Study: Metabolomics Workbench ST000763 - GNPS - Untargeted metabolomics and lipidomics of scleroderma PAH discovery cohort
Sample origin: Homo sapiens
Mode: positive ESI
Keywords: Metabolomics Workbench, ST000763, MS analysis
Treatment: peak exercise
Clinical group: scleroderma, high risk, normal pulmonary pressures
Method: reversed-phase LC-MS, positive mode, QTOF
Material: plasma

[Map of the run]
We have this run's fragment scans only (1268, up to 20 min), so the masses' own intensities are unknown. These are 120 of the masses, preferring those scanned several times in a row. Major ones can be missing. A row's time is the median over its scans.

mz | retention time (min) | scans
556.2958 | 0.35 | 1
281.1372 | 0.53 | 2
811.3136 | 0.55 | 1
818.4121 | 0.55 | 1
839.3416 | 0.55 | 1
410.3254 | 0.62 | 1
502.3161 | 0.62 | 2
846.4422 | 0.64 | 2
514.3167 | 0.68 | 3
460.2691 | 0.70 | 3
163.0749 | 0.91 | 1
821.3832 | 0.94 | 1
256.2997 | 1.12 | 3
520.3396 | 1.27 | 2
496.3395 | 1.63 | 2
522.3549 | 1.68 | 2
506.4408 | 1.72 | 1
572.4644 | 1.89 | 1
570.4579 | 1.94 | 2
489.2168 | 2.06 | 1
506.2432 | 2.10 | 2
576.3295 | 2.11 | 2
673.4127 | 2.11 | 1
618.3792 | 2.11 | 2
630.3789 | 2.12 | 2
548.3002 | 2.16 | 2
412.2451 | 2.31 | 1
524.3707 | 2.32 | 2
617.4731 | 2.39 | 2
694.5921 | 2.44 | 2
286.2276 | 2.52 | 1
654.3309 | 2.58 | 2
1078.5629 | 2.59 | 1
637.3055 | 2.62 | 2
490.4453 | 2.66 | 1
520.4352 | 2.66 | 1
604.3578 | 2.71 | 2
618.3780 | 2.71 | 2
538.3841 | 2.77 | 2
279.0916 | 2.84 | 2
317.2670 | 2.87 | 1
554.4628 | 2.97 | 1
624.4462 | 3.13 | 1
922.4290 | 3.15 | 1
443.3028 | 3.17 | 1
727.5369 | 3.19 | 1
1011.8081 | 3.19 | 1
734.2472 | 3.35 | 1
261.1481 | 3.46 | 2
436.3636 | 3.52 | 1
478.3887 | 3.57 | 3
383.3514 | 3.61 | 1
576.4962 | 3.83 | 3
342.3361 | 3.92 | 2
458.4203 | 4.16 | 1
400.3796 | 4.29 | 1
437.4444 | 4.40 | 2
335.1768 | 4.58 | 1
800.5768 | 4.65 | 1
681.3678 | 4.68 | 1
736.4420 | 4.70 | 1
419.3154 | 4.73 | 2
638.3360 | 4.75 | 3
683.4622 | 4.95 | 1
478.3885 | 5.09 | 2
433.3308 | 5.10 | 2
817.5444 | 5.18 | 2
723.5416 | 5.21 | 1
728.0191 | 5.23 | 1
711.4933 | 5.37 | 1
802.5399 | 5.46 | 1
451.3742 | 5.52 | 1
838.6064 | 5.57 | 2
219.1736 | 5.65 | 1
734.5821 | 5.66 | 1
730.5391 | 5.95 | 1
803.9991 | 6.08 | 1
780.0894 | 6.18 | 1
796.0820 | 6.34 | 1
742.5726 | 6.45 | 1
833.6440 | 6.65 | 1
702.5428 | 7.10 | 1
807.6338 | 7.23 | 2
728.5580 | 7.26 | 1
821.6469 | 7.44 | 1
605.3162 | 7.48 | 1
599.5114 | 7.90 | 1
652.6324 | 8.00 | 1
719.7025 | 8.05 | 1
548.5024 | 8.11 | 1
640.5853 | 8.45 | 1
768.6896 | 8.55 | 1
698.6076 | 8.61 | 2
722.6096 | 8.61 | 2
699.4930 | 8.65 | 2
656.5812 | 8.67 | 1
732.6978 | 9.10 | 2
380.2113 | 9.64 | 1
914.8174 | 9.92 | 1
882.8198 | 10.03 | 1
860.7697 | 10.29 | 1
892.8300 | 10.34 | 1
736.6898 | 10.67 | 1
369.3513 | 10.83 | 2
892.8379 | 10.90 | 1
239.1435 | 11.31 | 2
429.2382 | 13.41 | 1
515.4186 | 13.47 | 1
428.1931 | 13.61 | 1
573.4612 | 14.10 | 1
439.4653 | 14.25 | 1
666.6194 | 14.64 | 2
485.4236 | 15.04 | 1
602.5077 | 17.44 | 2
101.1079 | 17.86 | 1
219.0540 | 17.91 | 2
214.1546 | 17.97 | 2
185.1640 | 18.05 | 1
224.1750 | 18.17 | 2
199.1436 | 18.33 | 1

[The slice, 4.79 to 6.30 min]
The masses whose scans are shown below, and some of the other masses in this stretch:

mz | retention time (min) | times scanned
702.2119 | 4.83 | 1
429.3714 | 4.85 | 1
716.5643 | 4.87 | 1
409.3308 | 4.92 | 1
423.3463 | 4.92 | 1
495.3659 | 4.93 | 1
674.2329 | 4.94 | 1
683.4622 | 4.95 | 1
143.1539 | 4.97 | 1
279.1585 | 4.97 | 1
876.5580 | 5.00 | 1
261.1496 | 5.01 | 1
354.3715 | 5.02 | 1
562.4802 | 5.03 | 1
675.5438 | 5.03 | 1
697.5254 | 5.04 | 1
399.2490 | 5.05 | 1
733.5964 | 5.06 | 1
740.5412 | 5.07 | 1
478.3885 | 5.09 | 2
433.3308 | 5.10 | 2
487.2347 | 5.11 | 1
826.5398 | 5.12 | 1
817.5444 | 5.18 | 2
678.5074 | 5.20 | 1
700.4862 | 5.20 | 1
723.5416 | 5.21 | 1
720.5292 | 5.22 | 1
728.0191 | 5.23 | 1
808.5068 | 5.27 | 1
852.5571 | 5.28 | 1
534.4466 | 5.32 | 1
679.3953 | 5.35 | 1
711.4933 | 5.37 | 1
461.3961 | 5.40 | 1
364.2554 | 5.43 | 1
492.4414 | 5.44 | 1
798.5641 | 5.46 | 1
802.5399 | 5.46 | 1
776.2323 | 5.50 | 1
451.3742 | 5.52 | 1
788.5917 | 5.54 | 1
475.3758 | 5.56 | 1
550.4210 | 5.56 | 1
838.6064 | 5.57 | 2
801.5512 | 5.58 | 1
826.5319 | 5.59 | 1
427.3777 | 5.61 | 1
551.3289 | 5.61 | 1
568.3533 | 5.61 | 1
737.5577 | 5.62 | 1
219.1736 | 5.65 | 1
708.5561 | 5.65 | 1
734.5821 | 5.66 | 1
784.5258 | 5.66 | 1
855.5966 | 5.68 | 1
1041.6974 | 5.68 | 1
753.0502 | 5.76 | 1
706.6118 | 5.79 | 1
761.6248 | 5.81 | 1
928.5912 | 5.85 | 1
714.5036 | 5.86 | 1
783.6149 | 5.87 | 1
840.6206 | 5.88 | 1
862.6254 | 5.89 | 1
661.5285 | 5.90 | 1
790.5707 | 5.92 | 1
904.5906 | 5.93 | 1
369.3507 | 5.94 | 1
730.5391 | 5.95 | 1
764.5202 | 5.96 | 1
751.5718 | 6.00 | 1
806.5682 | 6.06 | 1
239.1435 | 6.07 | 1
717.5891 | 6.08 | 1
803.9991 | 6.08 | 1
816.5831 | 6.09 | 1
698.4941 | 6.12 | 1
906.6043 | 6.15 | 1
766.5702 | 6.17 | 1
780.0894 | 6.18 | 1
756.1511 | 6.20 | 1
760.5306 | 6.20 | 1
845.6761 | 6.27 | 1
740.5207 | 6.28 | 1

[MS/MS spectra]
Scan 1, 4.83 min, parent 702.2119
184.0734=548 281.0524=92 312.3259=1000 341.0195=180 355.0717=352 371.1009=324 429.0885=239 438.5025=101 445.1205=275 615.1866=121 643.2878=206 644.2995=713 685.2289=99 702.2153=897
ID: Likely siloxane background ion. Confidence 0.95.

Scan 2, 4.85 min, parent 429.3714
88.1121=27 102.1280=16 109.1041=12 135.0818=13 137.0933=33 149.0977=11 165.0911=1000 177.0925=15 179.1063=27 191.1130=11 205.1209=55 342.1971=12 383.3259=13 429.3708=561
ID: Tentative formulas, best first: C29H49O2+ 0.68. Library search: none.

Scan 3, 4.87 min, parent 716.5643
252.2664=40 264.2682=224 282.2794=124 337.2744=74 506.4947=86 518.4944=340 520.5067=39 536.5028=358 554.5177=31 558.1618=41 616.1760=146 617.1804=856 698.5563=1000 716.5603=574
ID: Neutral losses: H2O to 698.5563, C6H12O6 to 536.5028. No confident formula. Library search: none.

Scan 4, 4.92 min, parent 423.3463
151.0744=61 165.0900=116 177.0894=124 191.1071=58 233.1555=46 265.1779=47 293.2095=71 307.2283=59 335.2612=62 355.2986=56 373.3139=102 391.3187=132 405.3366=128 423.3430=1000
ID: Neutral losses: H2O to 405.3366. No confident formula. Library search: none.

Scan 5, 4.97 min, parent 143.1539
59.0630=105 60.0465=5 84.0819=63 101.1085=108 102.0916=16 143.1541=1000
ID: Ion formula probably C8H19N2+. This ion alone may not settle the call.

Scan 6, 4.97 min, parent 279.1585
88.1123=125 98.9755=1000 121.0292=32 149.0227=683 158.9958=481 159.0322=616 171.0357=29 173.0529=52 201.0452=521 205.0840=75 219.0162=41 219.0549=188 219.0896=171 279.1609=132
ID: Ion formula probably C16H23O4+. May be an in-source fragment. Much of the strong signal is not assigned to this ion.

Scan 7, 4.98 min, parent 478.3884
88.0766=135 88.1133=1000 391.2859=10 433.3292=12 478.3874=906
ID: Ion formula probably C29H52NO4+. The call may need more than this one scan.

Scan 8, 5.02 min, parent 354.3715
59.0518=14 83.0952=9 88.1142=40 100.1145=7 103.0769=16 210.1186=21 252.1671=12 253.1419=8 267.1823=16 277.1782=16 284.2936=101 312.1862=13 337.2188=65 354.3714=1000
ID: No confident formula. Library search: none.

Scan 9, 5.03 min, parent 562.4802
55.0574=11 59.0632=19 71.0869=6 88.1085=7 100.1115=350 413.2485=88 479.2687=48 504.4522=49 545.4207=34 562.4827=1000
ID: Fragments with one fitting formula: 100.1115 C6H14N+. Tentative formulas, best first: C35H64NO4+ 0.11. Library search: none.

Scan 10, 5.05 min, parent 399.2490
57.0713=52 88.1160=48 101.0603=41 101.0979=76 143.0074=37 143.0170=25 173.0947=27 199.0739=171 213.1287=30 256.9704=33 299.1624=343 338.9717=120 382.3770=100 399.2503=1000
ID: [M+H]+ of C18H39O7P; a weak lead is Tri(butoxyethyl)phosphate, CCCCOCCOP(=O)(OCCOCCCC)OCCOCCCC or something close to it. Confidence 0.58.
Assigned peaks: 101.0603 = C5H9O2+; 199.0739 = C6H16O5P+; 213.1287 = C15H17O+; 299.1624 = C12H28O6P+ (C6H12O lost); 399.2503 = C18H40O7P+ (precursor)
Chance of each structure for C18H39O7P [M+H]+: Tri(butoxyethyl)phosphate, CCCCOCCOP(=O)(OCCOCCCC)OCCOCCCC 42%; tris[1-(2-methylpropoxy)ethyl] phosphate, CC(C)COC(C)OP(=O)(OC(C)OCC(C)C)OC(C)OCC(C)C 10%; something else 48%

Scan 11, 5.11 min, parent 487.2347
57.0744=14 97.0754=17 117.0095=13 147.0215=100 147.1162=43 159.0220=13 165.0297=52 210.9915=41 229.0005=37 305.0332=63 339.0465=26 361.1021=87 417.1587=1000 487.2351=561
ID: C24H41O6P2+; most likely C24H40O6P2 as [M+H]+. No structure assigned. Confidence 0.78.
Assigned peaks: 147.0215 = C5H8O3P+; 147.1162 = C11H15+; 210.9915 = C5H9O5P2+; 305.0332 = C11H15O6P2+ (C13H26 lost); 417.1587 = C19H31O6P2+ (C5H10 lost); 487.2351 = C24H41O6P2+ (precursor)
Chance of each structure for C24H40O6P2 [M+H]+: CC(C)(C)COP1OCC2(CO1)COP(Oc1ccc(C(C)(C)C)cc1C(C)(C)C)OC2 (in silico) 20%; something else 80%

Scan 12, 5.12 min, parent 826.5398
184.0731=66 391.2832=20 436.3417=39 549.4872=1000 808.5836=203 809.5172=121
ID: [M+NH4]+ of PI 32:1, C41H77O13P (rule-based lipid annotation). Only the total of carbons and double bonds is known.
Assigned peaks: 549.4872 = C35H65O4+; 809.5172 = C41H78O13P+ (NH3 lost)

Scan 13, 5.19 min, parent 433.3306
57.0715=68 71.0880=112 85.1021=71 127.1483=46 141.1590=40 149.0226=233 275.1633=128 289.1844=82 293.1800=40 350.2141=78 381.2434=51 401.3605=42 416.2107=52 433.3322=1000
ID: The ion is C27H45O4+. A better scan would help confirm this.

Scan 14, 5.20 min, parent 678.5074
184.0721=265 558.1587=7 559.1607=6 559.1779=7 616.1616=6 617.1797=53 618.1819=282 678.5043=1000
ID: Lipid: PC 28:0 (C36H72NO8P, [M+H]+).

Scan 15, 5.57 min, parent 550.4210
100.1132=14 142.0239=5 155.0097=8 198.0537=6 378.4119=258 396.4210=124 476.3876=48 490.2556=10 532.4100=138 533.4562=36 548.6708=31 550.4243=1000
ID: Neutral losses: H2O to 532.4100. Tentative formulas, best first: C31H56N3O5+ 0.69. Top candidate: [M+H]+ of C31H55N3O5. If C31H56N3O5+: fragments: 532.4100 C31H54N3O4+, 476.3876 C28H50N3O3+, 378.4119 C26H52N+, 100.1132 C6H14N+. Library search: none.

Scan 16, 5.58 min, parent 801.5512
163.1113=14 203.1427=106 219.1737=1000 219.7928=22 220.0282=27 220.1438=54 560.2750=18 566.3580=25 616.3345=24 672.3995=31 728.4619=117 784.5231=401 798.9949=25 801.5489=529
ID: Tentatively Irganox 3114, CC(C)(C)c1cc(Cn2c(=O)n(Cc3cc(C(C)(C)C)c(O)c(C(C)(C)C)c3)c(=O)n(Cc3cc(C(C)(C)C)c(O)c(C(C)(C)C)c3)c2=O)cc(C(C)(C)C)c1O (C48H69N3O6, [M+NH4]+). Confidence 0.66.
Assigned peaks: 203.1427 = C14H19O+; 220.1438 = C12H18N3O+; 728.4619 = C44H62N3O6+ (C4H11N lost); 784.5231 = C48H70N3O6+ (NH3 lost); 801.5489 = C48H73N4O6+ (precursor)
Chance of each structure for C48H69N3O6 [M+NH4]+: Irganox 3114, CC(C)(C)c1cc(Cn2c(=O)n(Cc3cc(C(C)(C)C)c(O)c(C(C)(C)C)c3)c(=O)n(Cc3cc(C(C)(C)C)c(O)c(C(C)(C)C)c3)c2=O)cc(C(C)(C)C)c1O 66%; something else 34%

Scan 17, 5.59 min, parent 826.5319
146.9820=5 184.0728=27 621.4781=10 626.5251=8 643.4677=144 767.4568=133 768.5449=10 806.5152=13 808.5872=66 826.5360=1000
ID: C46H78NNaO8P+; most likely C46H78NO8P as [M+Na]+. No structure assigned.

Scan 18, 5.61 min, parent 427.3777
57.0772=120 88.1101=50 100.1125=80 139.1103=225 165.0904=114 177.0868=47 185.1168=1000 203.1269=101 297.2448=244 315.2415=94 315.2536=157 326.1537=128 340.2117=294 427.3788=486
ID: C26H51O4+; most likely C26H50O4 as [M+H]+. No structure assigned. Confidence 0.89. Class: Fatty Acyls.
Assigned peaks: 165.0904 = C10H13O2+; 185.1168 = C10H17O3+; 315.2536 = C18H35O4+ (C8H16 lost); 427.3788 = C26H51O4+ (precursor)
Chance of each structure for C26H50O4 [M+H]+: Dioctyl sebacate, CCCCCCCCOC(=O)CCCCCCCCC(=O)OCCCCCCCC 14%; bis (2ethylhexyl) sebacate, CCCCC(CC)COC(=O)CCCCCCCCC(=O)OCC(CC)CCCC 6%; bis(2-ethylhexyl) 2-methylnonanedioate, CCCCC(CC)COC(=O)CCCCCCC(C)C(=O)OCC(CC)CCCC 3%; something else 77%

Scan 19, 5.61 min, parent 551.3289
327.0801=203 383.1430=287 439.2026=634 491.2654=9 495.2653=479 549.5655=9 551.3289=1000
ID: Tentatively bis(2,4-ditert-butylphenyl) phenyl phosphate, CC(C)(C)c1ccc(OP(=O)(Oc2ccccc2)Oc2ccc(C(C)(C)C)cc2C(C)(C)C)c(C(C)(C)C)c1 (C34H47O4P, [M+H]+). Confidence 0.55.
Assigned peaks: 327.0801 = C18H16O4P+; 383.1430 = C22H24O4P+ (C12H24 lost); 439.2026 = C26H32O4P+ (C8H16 lost); 495.2653 = C30H40O4P+ (C4H8 lost); 551.3289 = C34H48O4P+ (precursor)
Chance of each structure for C34H47O4P [M+H]+: bis(2,4-ditert-butylphenyl) phenyl phosphate, CC(C)(C)c1ccc(OP(=O)(Oc2ccccc2)Oc2ccc(C(C)(C)C)cc2C(C)(C)C)c(C(C)(C)C)c1 55%; something else 45%

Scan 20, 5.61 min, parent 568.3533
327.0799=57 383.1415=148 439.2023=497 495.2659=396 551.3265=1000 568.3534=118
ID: Appears at about the same time as scan 19, and together they fit one molecule, C34H47O4P, as [M+H]+ there and [M+NH4]+ here. The ion is then C34H51NO4P+.
Assigned peaks: 327.0799 = C18H16O4P+; 383.1415 = C22H24O4P+ (C12H27N lost); 439.2023 = C26H32O4P+ (C8H19N lost); 495.2659 = C30H40O4P+ (C4H11N lost); 551.3265 = C34H48O4P+ (NH3 lost); 568.3534 = C34H51NO4P+ (precursor)
Chance of each structure for C34H47O4P [M+NH4]+: bis(2,4-ditert-butylphenyl) phenyl phosphate, CC(C)(C)c1ccc(OP(=O)(Oc2ccccc2)Oc2ccc(C(C)(C)C)cc2C(C)(C)C)c(C(C)(C)C)c1 22%; CC(C)(C)c1ccc(OP(=O)(Oc2ccc(C(C)(C)C)cc2)Oc2ccc(C(C)(C)C)cc2C(C)(C)C)cc1 (in silico) 12%; something else 66%

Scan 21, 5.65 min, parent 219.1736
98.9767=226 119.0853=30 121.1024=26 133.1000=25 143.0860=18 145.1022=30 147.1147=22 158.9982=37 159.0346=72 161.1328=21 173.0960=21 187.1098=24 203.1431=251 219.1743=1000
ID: Fragments with one fitting formula: 161.1328 C12H17+, 145.1022 C11H13+, 119.0853 C9H11+. No confident formula. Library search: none.

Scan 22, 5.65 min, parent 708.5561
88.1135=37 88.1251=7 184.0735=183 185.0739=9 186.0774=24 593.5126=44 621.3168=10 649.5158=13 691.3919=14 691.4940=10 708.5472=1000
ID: Tentative formulas, best first: C38H79NO8P+ 0.10. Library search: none.

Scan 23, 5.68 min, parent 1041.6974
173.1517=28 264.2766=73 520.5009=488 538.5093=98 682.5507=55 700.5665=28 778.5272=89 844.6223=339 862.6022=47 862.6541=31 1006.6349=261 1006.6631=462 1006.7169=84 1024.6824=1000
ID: Ion formula probably C52H101N2O18+. This ion alone may not settle the call. Confidence 0.83.
Assigned peaks: 1024.6824 = C52H98NO18+ (NH3 lost)

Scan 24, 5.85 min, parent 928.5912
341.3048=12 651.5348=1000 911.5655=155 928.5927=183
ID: Tentatively the lipid PI 40:6 (C49H83O13P, [M+NH4]+). Confidence 0.58.
Assigned peaks: 911.5655 = C49H84O13P+ (NH3 lost); 928.5927 = C49H87NO13P+ (precursor)

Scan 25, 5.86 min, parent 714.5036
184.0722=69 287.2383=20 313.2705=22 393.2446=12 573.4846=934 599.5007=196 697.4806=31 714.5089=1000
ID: Level 4: C39H73NO8P+.

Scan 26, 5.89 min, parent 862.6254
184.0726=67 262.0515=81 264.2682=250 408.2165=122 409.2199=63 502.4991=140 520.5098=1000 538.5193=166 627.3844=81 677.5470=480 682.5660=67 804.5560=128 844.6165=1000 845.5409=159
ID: C46H88NO13+; most likely C46H87NO13 as [M+H]+. No structure assigned. Confidence 0.97.
Assigned peaks: 264.2682 = C18H34N+; 408.2165 = C25H30NO4+; 502.4991 = C34H64NO+; 520.5098 = C34H66NO2+; 538.5193 = C34H68NO3+; 682.5660 = C40H76NO7+ (C6H12O6 lost); 844.6165 = C46H86NO12+ (H2O lost)

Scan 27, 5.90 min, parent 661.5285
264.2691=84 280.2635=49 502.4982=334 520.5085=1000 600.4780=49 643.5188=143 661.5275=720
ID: Probably PE-Cer 34:1;O2, C36H73N2O6P, as [M+H]+. Confidence 0.73.
Assigned peaks: 264.2691 = C18H34N+; 280.2635 = C18H34NO+; 502.4982 = C34H64NO+; 520.5085 = C34H66NO2+ (C2H8NO4P lost); 600.4780 = C34H67NO5P+ (C2H7NO lost); 643.5188 = C36H72N2O5P+ (H2O lost); 661.5275 = C36H74N2O6P+ (precursor)

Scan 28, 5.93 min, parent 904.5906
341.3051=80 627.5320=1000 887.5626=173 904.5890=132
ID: Ion formula probably C47H87NO13P+. This ion alone may not settle the call.

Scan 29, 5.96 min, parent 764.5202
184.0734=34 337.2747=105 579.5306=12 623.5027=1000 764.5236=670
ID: The ion is C43H75NO8P+.

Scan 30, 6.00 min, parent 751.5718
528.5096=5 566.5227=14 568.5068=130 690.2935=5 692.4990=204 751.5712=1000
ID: Probably SM 36:2;O2, C41H81N2O6P, as [M+Na]+. Confidence 0.82.
Assigned peaks: 692.4990 = C38H72NNaO6P+ (C3H9N lost); 751.5712 = C41H81N2NaO6P+ (precursor)

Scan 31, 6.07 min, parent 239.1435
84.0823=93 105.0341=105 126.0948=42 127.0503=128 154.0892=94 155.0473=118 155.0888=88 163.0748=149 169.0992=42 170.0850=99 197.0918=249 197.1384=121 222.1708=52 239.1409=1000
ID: No confident formula. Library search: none.

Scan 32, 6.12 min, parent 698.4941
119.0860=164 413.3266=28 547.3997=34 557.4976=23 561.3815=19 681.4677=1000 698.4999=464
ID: Ion formula probably C42H68NO7+.

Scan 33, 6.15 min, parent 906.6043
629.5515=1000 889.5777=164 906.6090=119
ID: Tentatively the lipid PI 38:3 (C47H85O13P, [M+NH4]+). Confidence 0.50.
Assigned peaks: 629.5515 = C41H73O4+; 889.5777 = C47H86O13P+ (NH3 lost); 906.6090 = C47H89NO13P+ (precursor)

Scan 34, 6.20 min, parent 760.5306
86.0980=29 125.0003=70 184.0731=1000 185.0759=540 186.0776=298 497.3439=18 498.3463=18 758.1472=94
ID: Level 3: PC O-36:8 | C44H74NO7P | [M+H]+. Only the total of carbons and double bonds is known.
Assigned peaks: 125.0003 = C2H6O4P+; 184.0731 = C5H15NO4P+

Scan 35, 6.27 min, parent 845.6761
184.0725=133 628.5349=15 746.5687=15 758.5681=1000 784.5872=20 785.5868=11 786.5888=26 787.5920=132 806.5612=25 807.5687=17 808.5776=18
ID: Ion formula probably C47H94N2O8P+.
Assigned peaks: 758.5681 = C42H81NO8P+ (C5H13N lost)

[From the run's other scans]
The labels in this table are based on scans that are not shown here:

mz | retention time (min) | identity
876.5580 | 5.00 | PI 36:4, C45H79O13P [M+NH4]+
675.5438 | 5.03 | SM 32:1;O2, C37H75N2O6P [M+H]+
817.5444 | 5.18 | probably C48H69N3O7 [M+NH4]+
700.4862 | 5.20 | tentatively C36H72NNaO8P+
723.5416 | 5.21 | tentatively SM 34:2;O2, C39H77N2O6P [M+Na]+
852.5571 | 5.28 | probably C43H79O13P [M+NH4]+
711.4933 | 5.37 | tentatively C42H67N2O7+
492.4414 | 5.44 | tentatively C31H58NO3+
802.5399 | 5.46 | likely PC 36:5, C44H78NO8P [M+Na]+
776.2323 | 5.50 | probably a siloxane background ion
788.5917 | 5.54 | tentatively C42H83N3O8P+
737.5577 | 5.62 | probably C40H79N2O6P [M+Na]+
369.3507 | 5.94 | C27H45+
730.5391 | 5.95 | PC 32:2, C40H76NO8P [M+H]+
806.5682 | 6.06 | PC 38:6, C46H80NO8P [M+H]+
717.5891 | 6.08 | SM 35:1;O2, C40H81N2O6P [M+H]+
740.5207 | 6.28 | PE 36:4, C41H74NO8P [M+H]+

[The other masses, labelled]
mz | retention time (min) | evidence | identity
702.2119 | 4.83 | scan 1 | probably a siloxane background ion
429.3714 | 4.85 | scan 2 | not assigned
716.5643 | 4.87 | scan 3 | not assigned
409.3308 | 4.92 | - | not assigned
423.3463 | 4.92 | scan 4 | not assigned
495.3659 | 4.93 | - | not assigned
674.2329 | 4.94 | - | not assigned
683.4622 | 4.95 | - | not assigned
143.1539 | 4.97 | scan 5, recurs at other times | tentatively C8H19N2+ (perhaps background, or a peak's tail)
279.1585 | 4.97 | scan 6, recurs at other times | tentatively C16H23O4+ (the spectrum may be mixed) (perhaps background, or a peak's tail)
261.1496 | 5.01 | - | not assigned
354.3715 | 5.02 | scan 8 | not assigned
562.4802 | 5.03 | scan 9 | not assigned
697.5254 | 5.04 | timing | probably [M+Na]+ of the molecule that gives 675.5438 (SM 32:1;O2)
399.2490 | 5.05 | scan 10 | tentatively Tri(butoxyethyl)phosphate or an isomer, C18H39O7P [M+H]+, usually a lab contaminant
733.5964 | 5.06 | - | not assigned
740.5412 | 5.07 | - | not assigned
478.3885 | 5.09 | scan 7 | tentatively C29H52NO4+
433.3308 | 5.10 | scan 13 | probably C27H45O4+
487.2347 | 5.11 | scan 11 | probably C24H40O6P2 [M+H]+
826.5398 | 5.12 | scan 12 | PI 32:1, C41H77O13P [M+NH4]+
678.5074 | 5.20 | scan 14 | PC 28:0, C36H72NO8P [M+H]+
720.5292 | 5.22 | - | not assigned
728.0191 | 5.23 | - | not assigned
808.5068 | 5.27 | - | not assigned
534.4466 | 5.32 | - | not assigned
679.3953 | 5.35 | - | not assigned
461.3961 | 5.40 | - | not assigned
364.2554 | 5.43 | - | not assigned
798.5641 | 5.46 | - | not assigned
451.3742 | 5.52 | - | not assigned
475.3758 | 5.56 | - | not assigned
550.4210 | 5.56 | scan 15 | not assigned
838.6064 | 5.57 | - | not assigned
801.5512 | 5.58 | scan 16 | tentatively Irganox 3114, C48H69N3O6 [M+NH4]+, usually a lab contaminant
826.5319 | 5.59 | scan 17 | probably C46H78NO8P [M+Na]+
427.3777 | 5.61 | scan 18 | probably C26H50O4 [M+H]+
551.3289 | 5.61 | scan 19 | tentatively bis(2,4-ditert-butylphenyl) phenyl phosphate, C34H47O4P [M+H]+, usually a lab contaminant
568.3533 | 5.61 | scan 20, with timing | probably [M+NH4]+ of the molecule that gives 551.3289 (tentatively bis(2,4-ditert-butylphenyl) phenyl phosphate), usually a lab contaminant
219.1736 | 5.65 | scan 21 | not assigned
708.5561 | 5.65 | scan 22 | not assigned
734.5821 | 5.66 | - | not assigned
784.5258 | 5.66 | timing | probably [M+H]+ of the molecule that gives 801.5512 (tentatively Irganox 3114), usually a lab contaminant
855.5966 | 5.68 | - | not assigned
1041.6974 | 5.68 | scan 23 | tentatively C52H101N2O18+
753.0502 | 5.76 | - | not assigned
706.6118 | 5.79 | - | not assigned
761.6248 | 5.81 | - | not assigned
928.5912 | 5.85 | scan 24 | tentatively PI 40:6, C49H83O13P [M+NH4]+
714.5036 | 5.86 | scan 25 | C39H73NO8P+
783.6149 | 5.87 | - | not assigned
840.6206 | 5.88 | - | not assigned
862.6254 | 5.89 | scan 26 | probably C46H87NO13 [M+H]+
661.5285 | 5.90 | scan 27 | likely PE-Cer 34:1;O2, C36H73N2O6P [M+H]+
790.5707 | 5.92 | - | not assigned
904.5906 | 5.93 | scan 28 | tentatively C47H87NO13P+
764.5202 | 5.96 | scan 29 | probably C43H75NO8P+
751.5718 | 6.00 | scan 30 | likely SM 36:2;O2, C41H81N2O6P [M+Na]+
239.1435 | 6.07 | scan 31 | not assigned
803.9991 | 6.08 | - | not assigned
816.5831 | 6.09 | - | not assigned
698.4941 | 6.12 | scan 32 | tentatively C42H68NO7+
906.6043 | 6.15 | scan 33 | tentatively PI 38:3, C47H85O13P [M+NH4]+
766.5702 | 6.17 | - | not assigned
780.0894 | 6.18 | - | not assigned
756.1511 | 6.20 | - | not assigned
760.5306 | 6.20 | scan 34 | PC O-36:8, C44H74NO7P [M+H]+
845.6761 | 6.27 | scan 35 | tentatively C47H94N2O8P+

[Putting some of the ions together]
- At 5.03 min, 2 masses probably come from one molecule, SM 32:1;O2 (C37H75N2O6P): 675.5438 [M+H]+ and 697.5254 [M+Na]+.
- At 5.58 min, 2 masses probably come from one molecule, tentatively Irganox 3114 (C48H69N3O6), usually a lab contaminant: 801.5512 [M+NH4]+ and 784.5258 [M+H]+.
- At 5.61 min, 2 masses probably come from one molecule, tentatively bis(2,4-ditert-butylphenyl) phenyl phosphate (C34H47O4P), usually a lab contaminant: 551.3289 [M+H]+ and 568.3533 [M+NH4]+.